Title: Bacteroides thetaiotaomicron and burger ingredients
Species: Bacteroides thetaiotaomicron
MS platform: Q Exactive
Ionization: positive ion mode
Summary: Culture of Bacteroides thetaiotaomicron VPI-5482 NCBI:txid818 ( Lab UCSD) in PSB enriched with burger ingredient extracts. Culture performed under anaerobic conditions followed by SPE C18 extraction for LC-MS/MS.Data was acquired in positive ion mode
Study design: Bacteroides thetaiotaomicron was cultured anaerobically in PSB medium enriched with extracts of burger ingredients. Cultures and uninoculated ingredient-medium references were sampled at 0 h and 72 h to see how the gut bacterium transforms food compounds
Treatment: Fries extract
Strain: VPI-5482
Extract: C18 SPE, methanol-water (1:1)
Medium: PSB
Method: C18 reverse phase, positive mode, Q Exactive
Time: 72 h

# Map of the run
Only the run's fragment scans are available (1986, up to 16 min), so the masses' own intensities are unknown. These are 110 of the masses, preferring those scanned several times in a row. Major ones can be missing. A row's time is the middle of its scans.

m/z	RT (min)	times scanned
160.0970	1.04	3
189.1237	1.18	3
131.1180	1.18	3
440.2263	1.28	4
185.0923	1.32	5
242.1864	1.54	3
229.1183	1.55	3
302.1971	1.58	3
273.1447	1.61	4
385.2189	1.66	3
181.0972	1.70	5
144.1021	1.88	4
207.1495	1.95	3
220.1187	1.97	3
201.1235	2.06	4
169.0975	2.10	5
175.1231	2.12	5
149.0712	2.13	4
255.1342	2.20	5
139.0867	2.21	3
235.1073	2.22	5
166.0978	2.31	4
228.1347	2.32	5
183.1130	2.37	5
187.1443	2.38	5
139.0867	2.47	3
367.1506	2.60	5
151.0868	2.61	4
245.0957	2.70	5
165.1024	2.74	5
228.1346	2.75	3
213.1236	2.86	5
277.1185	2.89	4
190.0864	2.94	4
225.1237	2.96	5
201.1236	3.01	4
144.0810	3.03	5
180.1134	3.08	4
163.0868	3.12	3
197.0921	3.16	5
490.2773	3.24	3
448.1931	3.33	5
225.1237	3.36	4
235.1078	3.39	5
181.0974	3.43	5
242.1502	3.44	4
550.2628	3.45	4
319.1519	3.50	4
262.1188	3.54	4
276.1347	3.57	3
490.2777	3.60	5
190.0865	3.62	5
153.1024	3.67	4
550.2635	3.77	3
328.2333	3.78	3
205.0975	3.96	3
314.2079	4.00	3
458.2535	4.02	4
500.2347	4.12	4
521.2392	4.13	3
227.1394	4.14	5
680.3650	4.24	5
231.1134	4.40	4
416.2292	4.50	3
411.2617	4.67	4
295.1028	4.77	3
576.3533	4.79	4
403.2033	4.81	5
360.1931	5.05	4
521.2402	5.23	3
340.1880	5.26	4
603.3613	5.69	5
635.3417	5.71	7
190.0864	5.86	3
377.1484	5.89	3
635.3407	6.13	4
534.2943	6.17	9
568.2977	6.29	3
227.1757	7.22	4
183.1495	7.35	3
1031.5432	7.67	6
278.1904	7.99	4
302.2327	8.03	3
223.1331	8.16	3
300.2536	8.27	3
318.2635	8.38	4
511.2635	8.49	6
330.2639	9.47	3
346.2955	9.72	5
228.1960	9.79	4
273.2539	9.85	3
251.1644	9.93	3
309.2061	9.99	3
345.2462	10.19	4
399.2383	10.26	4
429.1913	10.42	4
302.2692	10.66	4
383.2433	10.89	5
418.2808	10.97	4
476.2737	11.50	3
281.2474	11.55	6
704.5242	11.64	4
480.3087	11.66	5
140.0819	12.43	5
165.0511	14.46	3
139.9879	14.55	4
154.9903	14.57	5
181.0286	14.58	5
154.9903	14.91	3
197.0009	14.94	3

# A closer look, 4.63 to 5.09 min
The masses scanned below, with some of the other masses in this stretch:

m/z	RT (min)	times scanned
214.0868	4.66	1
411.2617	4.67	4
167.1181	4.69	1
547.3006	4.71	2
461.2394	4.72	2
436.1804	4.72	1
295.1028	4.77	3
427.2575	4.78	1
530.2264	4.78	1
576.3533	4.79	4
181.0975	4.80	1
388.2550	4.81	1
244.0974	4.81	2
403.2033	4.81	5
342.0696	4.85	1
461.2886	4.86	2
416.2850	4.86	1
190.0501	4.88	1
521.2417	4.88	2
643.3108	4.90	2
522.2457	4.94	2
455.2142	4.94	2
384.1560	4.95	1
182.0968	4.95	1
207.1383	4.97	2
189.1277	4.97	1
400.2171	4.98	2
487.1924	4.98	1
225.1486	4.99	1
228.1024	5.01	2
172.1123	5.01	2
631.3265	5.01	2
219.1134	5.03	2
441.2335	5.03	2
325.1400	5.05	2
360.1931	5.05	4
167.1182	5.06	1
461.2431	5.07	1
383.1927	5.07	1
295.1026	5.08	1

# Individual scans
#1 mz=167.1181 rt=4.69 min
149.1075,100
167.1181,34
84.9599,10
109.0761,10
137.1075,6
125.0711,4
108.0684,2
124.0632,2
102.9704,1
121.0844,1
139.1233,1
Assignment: Ion C9H15N2O+, likely [M+H]+ of C9H14N2O; structure open. Confidence 0.89.
Annotated peaks:
- m/z 109.0761 C6H9N2+ (C3H6O lost)
- m/z 125.0711 C6H9N2O+ (C3H6 lost)
- m/z 137.1075 C8H13N2+ (CH2O lost)
- m/z 149.1075 C9H13N2+ (H2O lost)
- m/z 167.1181 C9H15N2O+ (precursor)

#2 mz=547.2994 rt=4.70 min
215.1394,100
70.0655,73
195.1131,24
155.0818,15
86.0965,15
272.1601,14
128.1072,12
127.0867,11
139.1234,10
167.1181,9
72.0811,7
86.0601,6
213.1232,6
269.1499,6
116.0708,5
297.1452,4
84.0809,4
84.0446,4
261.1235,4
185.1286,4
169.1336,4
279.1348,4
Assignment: Small ions: 167.1181 C9H15N2O+, 155.0818 C7H11N2O2+, 139.1234 C8H15N2+, 128.1072 C7H14NO+, 127.0867 C6H11N2O+, 116.0708 C5H10NO2+, 86.0965 C5H12N+, 86.0601 C4H8NO+, 72.0811 C4H10N+, 70.0655 C4H8N+. Often a marker: 70.0655 (proline immonium); isomers are possible. No formula scored well. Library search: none.

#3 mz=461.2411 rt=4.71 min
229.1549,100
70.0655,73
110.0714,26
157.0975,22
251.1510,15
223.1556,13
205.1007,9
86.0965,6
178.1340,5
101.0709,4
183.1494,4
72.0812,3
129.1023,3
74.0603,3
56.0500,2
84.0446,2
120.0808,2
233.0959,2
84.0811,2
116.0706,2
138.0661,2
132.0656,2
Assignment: Small ions: 157.0975 C7H13N2O2+, 110.0714 C5H8N3+, 86.0965 C5H12N+, 70.0655 C4H8N+. Often a marker: 110.0714 (histidine immonium), 70.0655 (proline immonium); isomers are possible. No formula scored well. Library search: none.

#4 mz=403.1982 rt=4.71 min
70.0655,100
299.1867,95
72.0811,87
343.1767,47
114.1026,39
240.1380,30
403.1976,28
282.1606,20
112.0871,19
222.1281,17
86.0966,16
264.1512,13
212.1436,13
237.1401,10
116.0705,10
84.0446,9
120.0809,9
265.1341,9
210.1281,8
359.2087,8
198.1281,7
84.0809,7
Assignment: Losses from the precursor: C2H4O2 to 343.1767. Small ions: 120.0809 C8H10N+, 116.0705 C5H10NO2+, 114.1026 C5H12N3+, 112.0871 C5H10N3+, 86.0966 C5H12N+, 84.0809 C5H10N+, 84.0446 C4H6NO+, 72.0811 C4H10N+, 70.0655 C4H8N+. Often a marker: 86.0966 (leucine or isoleucine immonium), 70.0655 (proline immonium); isomers are possible. Candidate ion formulas, none certain: C20H27N4O5+ 0.47. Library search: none.

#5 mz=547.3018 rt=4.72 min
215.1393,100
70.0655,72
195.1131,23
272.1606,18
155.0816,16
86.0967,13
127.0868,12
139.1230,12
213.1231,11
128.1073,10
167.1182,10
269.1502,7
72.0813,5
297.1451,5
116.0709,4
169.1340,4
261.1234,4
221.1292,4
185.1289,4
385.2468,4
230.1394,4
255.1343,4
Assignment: Candidate ion formulas, none certain: C29H43N2O8+ 0.52. Under C29H43N2O8+: assigned ions: 297.1451 C14H21N2O5+, 269.1502 C13H21N2O4+, 261.1234 C14H17N2O3+, 215.1393 C10H19N2O3+, 213.1231 C10H17N2O3+, 195.1131 C10H15N2O2+, 169.1340 C9H17N2O+, 167.1182 C9H15N2O+, 155.0816 C7H11N2O2+, 139.1230 C8H15N2+, 128.1073 C7H14NO+, 127.0868 C6H11N2O+, 116.0709 C5H10NO2+, 86.0967 C5H12N+, 72.0813 C4H10N+, 70.0655 C4H8N+. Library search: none.

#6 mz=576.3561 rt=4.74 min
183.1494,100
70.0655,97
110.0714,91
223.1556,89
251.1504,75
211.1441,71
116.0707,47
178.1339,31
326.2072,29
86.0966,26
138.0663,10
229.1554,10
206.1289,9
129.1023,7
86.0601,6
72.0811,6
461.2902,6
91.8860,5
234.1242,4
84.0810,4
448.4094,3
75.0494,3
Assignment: Small ions: 138.0663 C6H8N3O+, 129.1023 C6H13N2O+, 116.0707 C5H10NO2+, 110.0714 C5H8N3+, 86.0966 C5H12N+, 86.0601 C4H8NO+, 72.0811 C4H10N+, 70.0655 C4H8N+. Often a marker: 110.0714 (histidine immonium), 86.0966 (leucine or isoleucine immonium), 70.0655 (proline immonium); isomers are possible. No formula scored well. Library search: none.

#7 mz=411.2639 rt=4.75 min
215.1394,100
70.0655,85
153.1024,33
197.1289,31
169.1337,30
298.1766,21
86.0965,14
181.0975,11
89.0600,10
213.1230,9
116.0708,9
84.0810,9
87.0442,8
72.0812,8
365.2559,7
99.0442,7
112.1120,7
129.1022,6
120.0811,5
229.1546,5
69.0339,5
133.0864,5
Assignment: Candidate ion formulas, none certain: C25H35N2O3+ 0.89. If right, neutral C25H34N2O3, [M+H]+. Under C25H35N2O3+: peaks explained: 229.1546 C11H21N2O3+, 215.1394 C10H19N2O3+, 213.1230 C10H17N2O3+, 197.1289 C10H17N2O2+, 181.0975 C9H13N2O2+, 169.1337 C9H17N2O+, 153.1024 C8H13N2O+, 129.1022 C6H13N2O+, 120.0811 C8H10N+, 116.0708 C5H10NO2+, 112.1120 C7H14N+, 99.0442 C5H7O2+, 87.0442 C4H7O2+, 86.0965 C5H12N+, 84.0810 C5H10N+, 72.0812 C4H10N+, 70.0655 C4H8N+, 69.0339 C4H5O+. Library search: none.

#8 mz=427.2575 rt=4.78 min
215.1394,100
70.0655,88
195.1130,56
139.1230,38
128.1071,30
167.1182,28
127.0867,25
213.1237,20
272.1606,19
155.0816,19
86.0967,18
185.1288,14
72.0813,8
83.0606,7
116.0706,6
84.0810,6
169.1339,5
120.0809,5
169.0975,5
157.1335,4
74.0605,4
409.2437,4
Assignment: Ion C20H35N4O6+, likely [M+H]+ of C20H34N4O6; structure open. Confidence 0.88. Likely class: Polypeptides.
Annotated peaks:
- m/z 70.0655 C4H8N+
- m/z 72.0813 C4H10N+
- m/z 83.0606 C4H7N2+
- m/z 84.0810 C5H10N+
- m/z 86.0967 C5H12N+
- m/z 116.0706 C5H10NO2+
- m/z 120.0809 C8H10N+
- m/z 127.0867 C6H11N2O+
- m/z 128.1071 C7H14NO+
- m/z 139.1230 C8H15N2+
- m/z 155.0816 C7H11N2O2+
- m/z 167.1182 C9H15N2O+
- m/z 169.0975 C8H13N2O2+
- m/z 169.1339 C9H17N2O+
- m/z 185.1288 C9H17N2O2+
- m/z 195.1130 C10H15N2O2+
- m/z 213.1237 C10H17N2O3+
- m/z 215.1394 C10H19N2O3+
- m/z 272.1606 C12H22N3O4+
Structure candidates for C20H34N4O6 [M+H]+, most likely first:
- CC(=O)NC(CC(C)C)C(=O)NCC(=O)N1CCCC1C(=O)NC(C(=O)O)C(C)C (in silico): 12%
- not listed: 88%

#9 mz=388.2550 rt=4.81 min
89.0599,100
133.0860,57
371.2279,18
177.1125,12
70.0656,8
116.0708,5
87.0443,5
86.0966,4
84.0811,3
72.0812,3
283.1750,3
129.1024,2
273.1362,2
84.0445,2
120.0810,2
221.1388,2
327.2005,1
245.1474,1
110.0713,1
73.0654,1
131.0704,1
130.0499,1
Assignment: Likely Octaethylene glycol, OCCOCCOCCOCCOCCOCCOCCOCCO (C16H34O9, [M+NH4]+). Confidence 0.90. Likely class: Organooxygen compounds.
Annotated peaks:
- m/z 87.0443 C4H7O2+
- m/z 89.0599 C4H9O2+
- m/z 133.0860 C6H13O3+
- m/z 177.1125 C8H17O4+
- m/z 371.2279 C16H35O9+ (NH3 lost)
Structure candidates for C16H34O9 [M+NH4]+, most likely first:
- Octaethylene glycol, OCCOCCOCCOCCOCCOCCOCCOCCO: 90%
- not listed: 10%

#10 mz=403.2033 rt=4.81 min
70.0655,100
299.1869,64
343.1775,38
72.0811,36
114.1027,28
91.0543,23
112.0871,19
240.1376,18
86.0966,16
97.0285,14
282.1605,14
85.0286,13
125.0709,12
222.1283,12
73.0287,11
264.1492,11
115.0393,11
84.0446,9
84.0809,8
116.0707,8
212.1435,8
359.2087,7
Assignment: Small ions: 125.0709 C6H9N2O+, 116.0707 C5H10NO2+, 115.0393 C5H7O3+, 114.1027 C5H12N3+, 112.0871 C5H10N3+, 97.0285 C5H5O2+, 91.0543 C7H7+, 86.0966 C5H12N+, 85.0286 C4H5O2+, 84.0809 C5H10N+, 84.0446 C4H6NO+, 73.0287 C3H5O2+, 72.0811 C4H10N+, 70.0655 C4H8N+. Often a marker: 91.0543 (benzyl or tropylium), 86.0966 (leucine or isoleucine immonium), 70.0655 (proline immonium); isomers are possible. No formula scored well. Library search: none.

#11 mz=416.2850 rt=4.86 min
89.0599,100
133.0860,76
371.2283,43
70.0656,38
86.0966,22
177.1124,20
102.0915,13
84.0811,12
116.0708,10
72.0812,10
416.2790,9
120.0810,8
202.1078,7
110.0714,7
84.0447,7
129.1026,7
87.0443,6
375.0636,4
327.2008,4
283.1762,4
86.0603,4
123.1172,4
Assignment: Losses from the precursor: C2H7N to 371.2283. Small ions: 133.0860 C6H13O3+, 129.1026 C6H13N2O+, 120.0810 C8H10N+, 116.0708 C5H10NO2+, 110.0714 C5H8N3+, 102.0915 C5H12NO+, 89.0599 C4H9O2+, 87.0443 C4H7O2+, 86.0966 C5H12N+, 84.0811 C5H10N+, 84.0447 C4H6NO+, 72.0812 C4H10N+, 70.0656 C4H8N+. Often a marker: 133.0860 (polyethylene glycol unit), 89.0599 (polyethylene glycol unit), 86.0966 (leucine or isoleucine immonium); isomers are possible. No formula scored well. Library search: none.

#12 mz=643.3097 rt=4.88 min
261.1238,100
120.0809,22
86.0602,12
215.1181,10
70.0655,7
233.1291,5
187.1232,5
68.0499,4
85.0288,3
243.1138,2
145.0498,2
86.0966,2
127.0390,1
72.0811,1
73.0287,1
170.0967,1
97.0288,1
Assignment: Small ions: 120.0809 C8H10N+, 86.0602 C4H8NO+, 70.0655 C4H8N+. Often a marker: 120.0809 (phenylalanine immonium); isomers are possible. Candidate ion formulas, none certain: C30H47N2O13+ 0.11. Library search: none.

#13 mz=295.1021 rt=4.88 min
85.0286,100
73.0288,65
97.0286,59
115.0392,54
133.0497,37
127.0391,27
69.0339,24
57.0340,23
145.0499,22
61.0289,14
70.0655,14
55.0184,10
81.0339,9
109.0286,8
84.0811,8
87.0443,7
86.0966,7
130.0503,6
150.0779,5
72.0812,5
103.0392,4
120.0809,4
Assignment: Losses from the precursor: C6H10O5 to 133.0497, C6H12O6 to 115.0392. Small ions: 145.0499 C6H9O4+, 130.0503 C5H8NO3+, 127.0391 C6H7O3+, 115.0392 C5H7O3+, 97.0286 C5H5O2+, 87.0443 C4H7O2+, 86.0966 C5H12N+, 85.0286 C4H5O2+, 84.0811 C5H10N+, 81.0339 C5H5O+, 73.0288 C3H5O2+, 70.0655 C4H8N+, 69.0339 C4H5O+, 61.0289 C2H5O2+, 57.0340 C3H5O+, 55.0184 C3H3O+. No formula scored well. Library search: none.

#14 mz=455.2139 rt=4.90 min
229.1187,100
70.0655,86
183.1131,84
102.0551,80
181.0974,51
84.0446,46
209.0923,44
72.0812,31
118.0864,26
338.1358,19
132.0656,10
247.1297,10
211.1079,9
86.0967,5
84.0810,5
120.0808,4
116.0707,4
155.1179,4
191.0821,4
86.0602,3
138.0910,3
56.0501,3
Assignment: Ion C20H31N4O8+, likely [M+H]+ of C20H30N4O8; structure open. Confidence 0.87.
Annotated peaks:
- m/z 70.0655 C4H8N+
- m/z 72.0812 C4H10N+
- m/z 84.0446 C4H6NO+
- m/z 84.0810 C5H10N+
- m/z 86.0967 C5H12N+
- m/z 102.0551 C4H8NO2+
- m/z 118.0864 C5H12NO2+
- m/z 132.0656 C5H10NO3+
- m/z 181.0974 C9H13N2O2+
- m/z 183.1131 C9H15N2O2+
- m/z 209.0923 C10H13N2O3+
- m/z 211.1079 C10H15N2O3+
- m/z 229.1187 C10H17N2O4+
- m/z 247.1297 C10H19N2O5+
- m/z 338.1358 C15H20N3O6+
Structure candidates for C20H32N4O9 [M+H-H2O]+, most likely first:
- CC(C)C(NC(=O)C(CCC(=O)O)NC(=O)C1CCCN1C(=O)C(N)CCC(=O)O)C(=O)O (in silico): 10%
- not listed: 90%

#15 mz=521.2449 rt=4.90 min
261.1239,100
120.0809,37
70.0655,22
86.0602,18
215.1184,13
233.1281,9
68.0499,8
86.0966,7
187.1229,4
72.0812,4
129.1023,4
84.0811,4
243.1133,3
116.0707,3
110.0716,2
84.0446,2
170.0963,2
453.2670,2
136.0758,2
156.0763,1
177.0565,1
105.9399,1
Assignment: Possibly a dimer of the ion at 261.1239. Small ions: 120.0809 C8H10N+, 86.0966 C5H12N+, 86.0602 C4H8NO+, 70.0655 C4H8N+, 68.0499 C4H6N+. Often a marker: 120.0809 (phenylalanine immonium), 70.0655 (proline immonium); isomers are possible. Candidate ion formulas, none certain: C33H33N2O4+ 0.15. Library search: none.

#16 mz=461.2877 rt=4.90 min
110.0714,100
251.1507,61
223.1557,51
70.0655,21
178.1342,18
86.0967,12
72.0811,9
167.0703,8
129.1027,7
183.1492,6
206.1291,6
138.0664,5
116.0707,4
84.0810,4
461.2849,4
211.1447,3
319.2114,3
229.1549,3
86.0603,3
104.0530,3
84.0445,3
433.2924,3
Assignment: Small ions: 138.0664 C6H8N3O+, 129.1027 C6H13N2O+, 110.0714 C5H8N3+, 86.0967 C5H12N+, 72.0811 C4H10N+, 70.0655 C4H8N+. Often a marker: 110.0714 (histidine immonium), 70.0655 (proline immonium); isomers are possible. Candidate ion formulas, none certain: C23H37N6O4+ 0.17. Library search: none.

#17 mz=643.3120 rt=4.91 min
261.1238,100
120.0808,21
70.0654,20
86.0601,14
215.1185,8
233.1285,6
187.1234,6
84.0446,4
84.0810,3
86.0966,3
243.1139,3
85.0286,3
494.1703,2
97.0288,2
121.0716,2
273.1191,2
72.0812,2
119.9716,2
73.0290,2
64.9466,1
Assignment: Small ions: 120.0808 C8H10N+, 86.0601 C4H8NO+, 70.0654 C4H8N+. Often a marker: 120.0808 (phenylalanine immonium), 70.0654 (proline immonium); isomers are possible. No formula scored well. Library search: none.

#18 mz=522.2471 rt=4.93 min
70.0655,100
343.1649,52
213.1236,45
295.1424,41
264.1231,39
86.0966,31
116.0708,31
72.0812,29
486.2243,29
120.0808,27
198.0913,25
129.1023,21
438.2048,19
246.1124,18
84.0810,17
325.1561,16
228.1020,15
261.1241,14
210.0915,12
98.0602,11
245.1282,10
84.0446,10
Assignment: Ion C25H36N3O9+, likely [M+H]+ of C25H35N3O9; structure open. Confidence 0.85.
Annotated peaks:
- m/z 70.0655 C4H8N+
- m/z 72.0812 C4H10N+
- m/z 84.0446 C4H6NO+
- m/z 84.0810 C5H10N+
- m/z 86.0966 C5H12N+
- m/z 98.0602 C5H8NO+
- m/z 116.0708 C5H10NO2+
- m/z 120.0808 C8H10N+
- m/z 129.1023 C6H13N2O+
- m/z 198.0913 C13H12NO+
- m/z 210.0915 C14H12NO+
- m/z 213.1236 C10H17N2O3+
- m/z 228.1020 C14H14NO2+
- m/z 245.1282 C14H17N2O2+
- m/z 246.1124 C14H16NO3+
- m/z 261.1241 C14H17N2O3+
- m/z 264.1231 C14H18NO4+
- m/z 295.1424 C15H21NO5+•
- m/z 325.1561 C19H21N2O3+
- m/z 343.1649 C19H23N2O4+
- m/z 438.2048 C24H28N3O5+
- m/z 486.2243 C25H32N3O7+ (2 H2O lost)
Structure candidates for C25H35N3O9 [M+H]+, most likely first:
- O=C(CNC(Cc1ccccc1)C(=O)N1CCCC1C(=O)N1CCCC1C(=O)O)C(O)C(O)C(O)CO (in silico): 14%
- O=C(O)C1CCCN1C(=O)C1CCCN1C(=O)C(Cc1ccccc1)NCC1(O)OC(CO)C(O)C1O (in silico): 4%
- not listed: 82%

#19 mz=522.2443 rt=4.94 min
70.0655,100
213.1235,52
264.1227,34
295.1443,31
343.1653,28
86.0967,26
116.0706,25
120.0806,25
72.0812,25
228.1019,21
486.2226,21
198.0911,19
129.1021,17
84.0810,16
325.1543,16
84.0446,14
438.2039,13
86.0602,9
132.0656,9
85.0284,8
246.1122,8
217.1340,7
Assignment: Ion C25H36N3O9+, likely [M+H]+ of C25H35N3O9; structure open. Confidence 0.86. Likely class: Carboxylic acids and derivatives. This scan alone may not settle the call.
Annotated peaks:
- m/z 70.0655 C4H8N+
- m/z 72.0812 C4H10N+
- m/z 84.0446 C4H6NO+
- m/z 84.0810 C5H10N+
- m/z 85.0284 C4H5O2+
- m/z 86.0602 C4H8NO+
- m/z 86.0967 C5H12N+
- m/z 116.0706 C5H10NO2+
- m/z 120.0806 C8H10N+
- m/z 129.1021 C6H13N2O+
- m/z 132.0656 C5H10NO3+
- m/z 198.0911 C13H12NO+
- m/z 213.1235 C10H17N2O3+
- m/z 217.1340 C13H17N2O+
- m/z 228.1019 C14H14NO2+
- m/z 246.1122 C14H16NO3+
- m/z 264.1227 C14H18NO4+
- m/z 295.1443 C18H19N2O2+
- m/z 325.1543 C19H21N2O3+
- m/z 343.1653 C19H23N2O4+
- m/z 438.2039 C24H28N3O5+
- m/z 486.2226 C25H32N3O7+ (2 H2O lost)
Structure candidates for C25H35N3O9 [M+H]+, most likely first:
- O=C(CNC(Cc1ccccc1)C(=O)N1CCCC1C(=O)N1CCCC1C(=O)O)C(O)C(O)C(O)CO (in silico): 12%
- O=C(O)C1CCCN1C(=O)C1CCCN1C(=O)C(Cc1ccccc1)NCC1(O)OC(CO)C(O)C1O (in silico): 3%
- not listed: 85%

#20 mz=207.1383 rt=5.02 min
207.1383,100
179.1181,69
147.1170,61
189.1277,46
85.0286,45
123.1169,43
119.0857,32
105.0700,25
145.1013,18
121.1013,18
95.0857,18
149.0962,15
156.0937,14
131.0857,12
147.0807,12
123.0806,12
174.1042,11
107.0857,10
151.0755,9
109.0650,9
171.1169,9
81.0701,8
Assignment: Ion formula C13H19O2+; adduct and structure open. Confidence 1.00.
Annotated peaks:
- m/z 81.0701 C6H9+
- m/z 85.0286 C4H5O2+
- m/z 95.0857 C7H11+
- m/z 105.0700 C8H9+
- m/z 107.0857 C8H11+
- m/z 109.0650 C7H9O+ (C6H10O lost)
- m/z 119.0857 C9H11+ (C4H8O2 lost)
- m/z 121.1013 C9H13+ (C4H6O2 lost)
- m/z 123.0806 C8H11O+ (C5H8O lost)
- m/z 123.1169 C9H15+ (C4H4O2 lost)
- m/z 131.0857 C10H11+ (C3H8O2 lost)
- m/z 145.1013 C11H13+ (C2H6O2 lost)
- m/z 147.0807 C10H11O+ (C3H8O lost)
- m/z 147.1170 C11H15+ (C2H4O2 lost)
- m/z 149.0962 C10H13O+ (C3H6O lost)
- m/z 151.0755 C9H11O2+ (C4H8 lost)
- m/z 156.0937 C12H12+•
- m/z 171.1169 C13H15+ (2 H2O lost)
- m/z 174.1042 C12H14O+•
- m/z 189.1277 C13H17O+ (H2O lost)
- m/z 207.1383 C13H19O2+ (precursor)

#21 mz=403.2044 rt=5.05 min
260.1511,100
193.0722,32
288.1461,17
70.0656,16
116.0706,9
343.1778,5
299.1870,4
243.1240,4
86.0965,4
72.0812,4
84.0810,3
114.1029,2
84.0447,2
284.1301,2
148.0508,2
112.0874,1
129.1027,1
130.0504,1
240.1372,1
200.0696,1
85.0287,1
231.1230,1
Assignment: Small ions: 116.0706 C5H10NO2+, 70.0656 C4H8N+. Often a marker: 70.0656 (proline immonium); isomers are possible. No formula scored well. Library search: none.

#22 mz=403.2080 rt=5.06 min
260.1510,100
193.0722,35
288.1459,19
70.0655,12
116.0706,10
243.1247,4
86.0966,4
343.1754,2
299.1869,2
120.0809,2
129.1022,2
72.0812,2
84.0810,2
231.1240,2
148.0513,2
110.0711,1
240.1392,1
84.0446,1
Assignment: Small ions: 116.0706 C5H10NO2+, 70.0655 C4H8N+. No formula scored well. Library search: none.

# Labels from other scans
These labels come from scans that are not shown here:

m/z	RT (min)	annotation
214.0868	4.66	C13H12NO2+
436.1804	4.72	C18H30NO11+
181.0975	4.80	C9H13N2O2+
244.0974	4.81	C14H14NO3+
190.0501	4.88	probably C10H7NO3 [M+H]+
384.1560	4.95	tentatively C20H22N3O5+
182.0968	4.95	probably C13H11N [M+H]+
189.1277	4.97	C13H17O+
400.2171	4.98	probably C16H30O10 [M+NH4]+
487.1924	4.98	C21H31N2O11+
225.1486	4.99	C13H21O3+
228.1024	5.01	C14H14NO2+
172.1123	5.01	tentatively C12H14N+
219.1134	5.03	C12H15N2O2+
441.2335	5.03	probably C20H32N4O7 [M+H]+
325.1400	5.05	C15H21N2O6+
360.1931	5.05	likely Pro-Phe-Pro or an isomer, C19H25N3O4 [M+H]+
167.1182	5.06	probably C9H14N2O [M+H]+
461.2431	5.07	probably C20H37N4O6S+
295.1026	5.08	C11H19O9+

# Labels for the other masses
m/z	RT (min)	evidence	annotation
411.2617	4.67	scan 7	not assigned
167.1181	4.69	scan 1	probably C9H14N2O [M+H]+
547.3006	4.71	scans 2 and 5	not assigned
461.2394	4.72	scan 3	not assigned
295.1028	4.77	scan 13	not assigned
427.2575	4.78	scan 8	probably C20H34N4O6 [M+H]+
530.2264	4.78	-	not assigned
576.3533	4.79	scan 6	not assigned
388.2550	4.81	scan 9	likely Octaethylene glycol, C16H34O9 [M+NH4]+, usually a lab contaminant
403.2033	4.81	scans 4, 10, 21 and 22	not assigned
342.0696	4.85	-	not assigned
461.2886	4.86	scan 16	not assigned
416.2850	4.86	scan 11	not assigned
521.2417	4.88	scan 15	not assigned
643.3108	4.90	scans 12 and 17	not assigned
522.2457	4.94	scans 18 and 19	probably C25H35N3O9 [M+H]+
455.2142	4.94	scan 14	probably C20H30N4O8 [M+H]+
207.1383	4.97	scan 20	C13H19O2+
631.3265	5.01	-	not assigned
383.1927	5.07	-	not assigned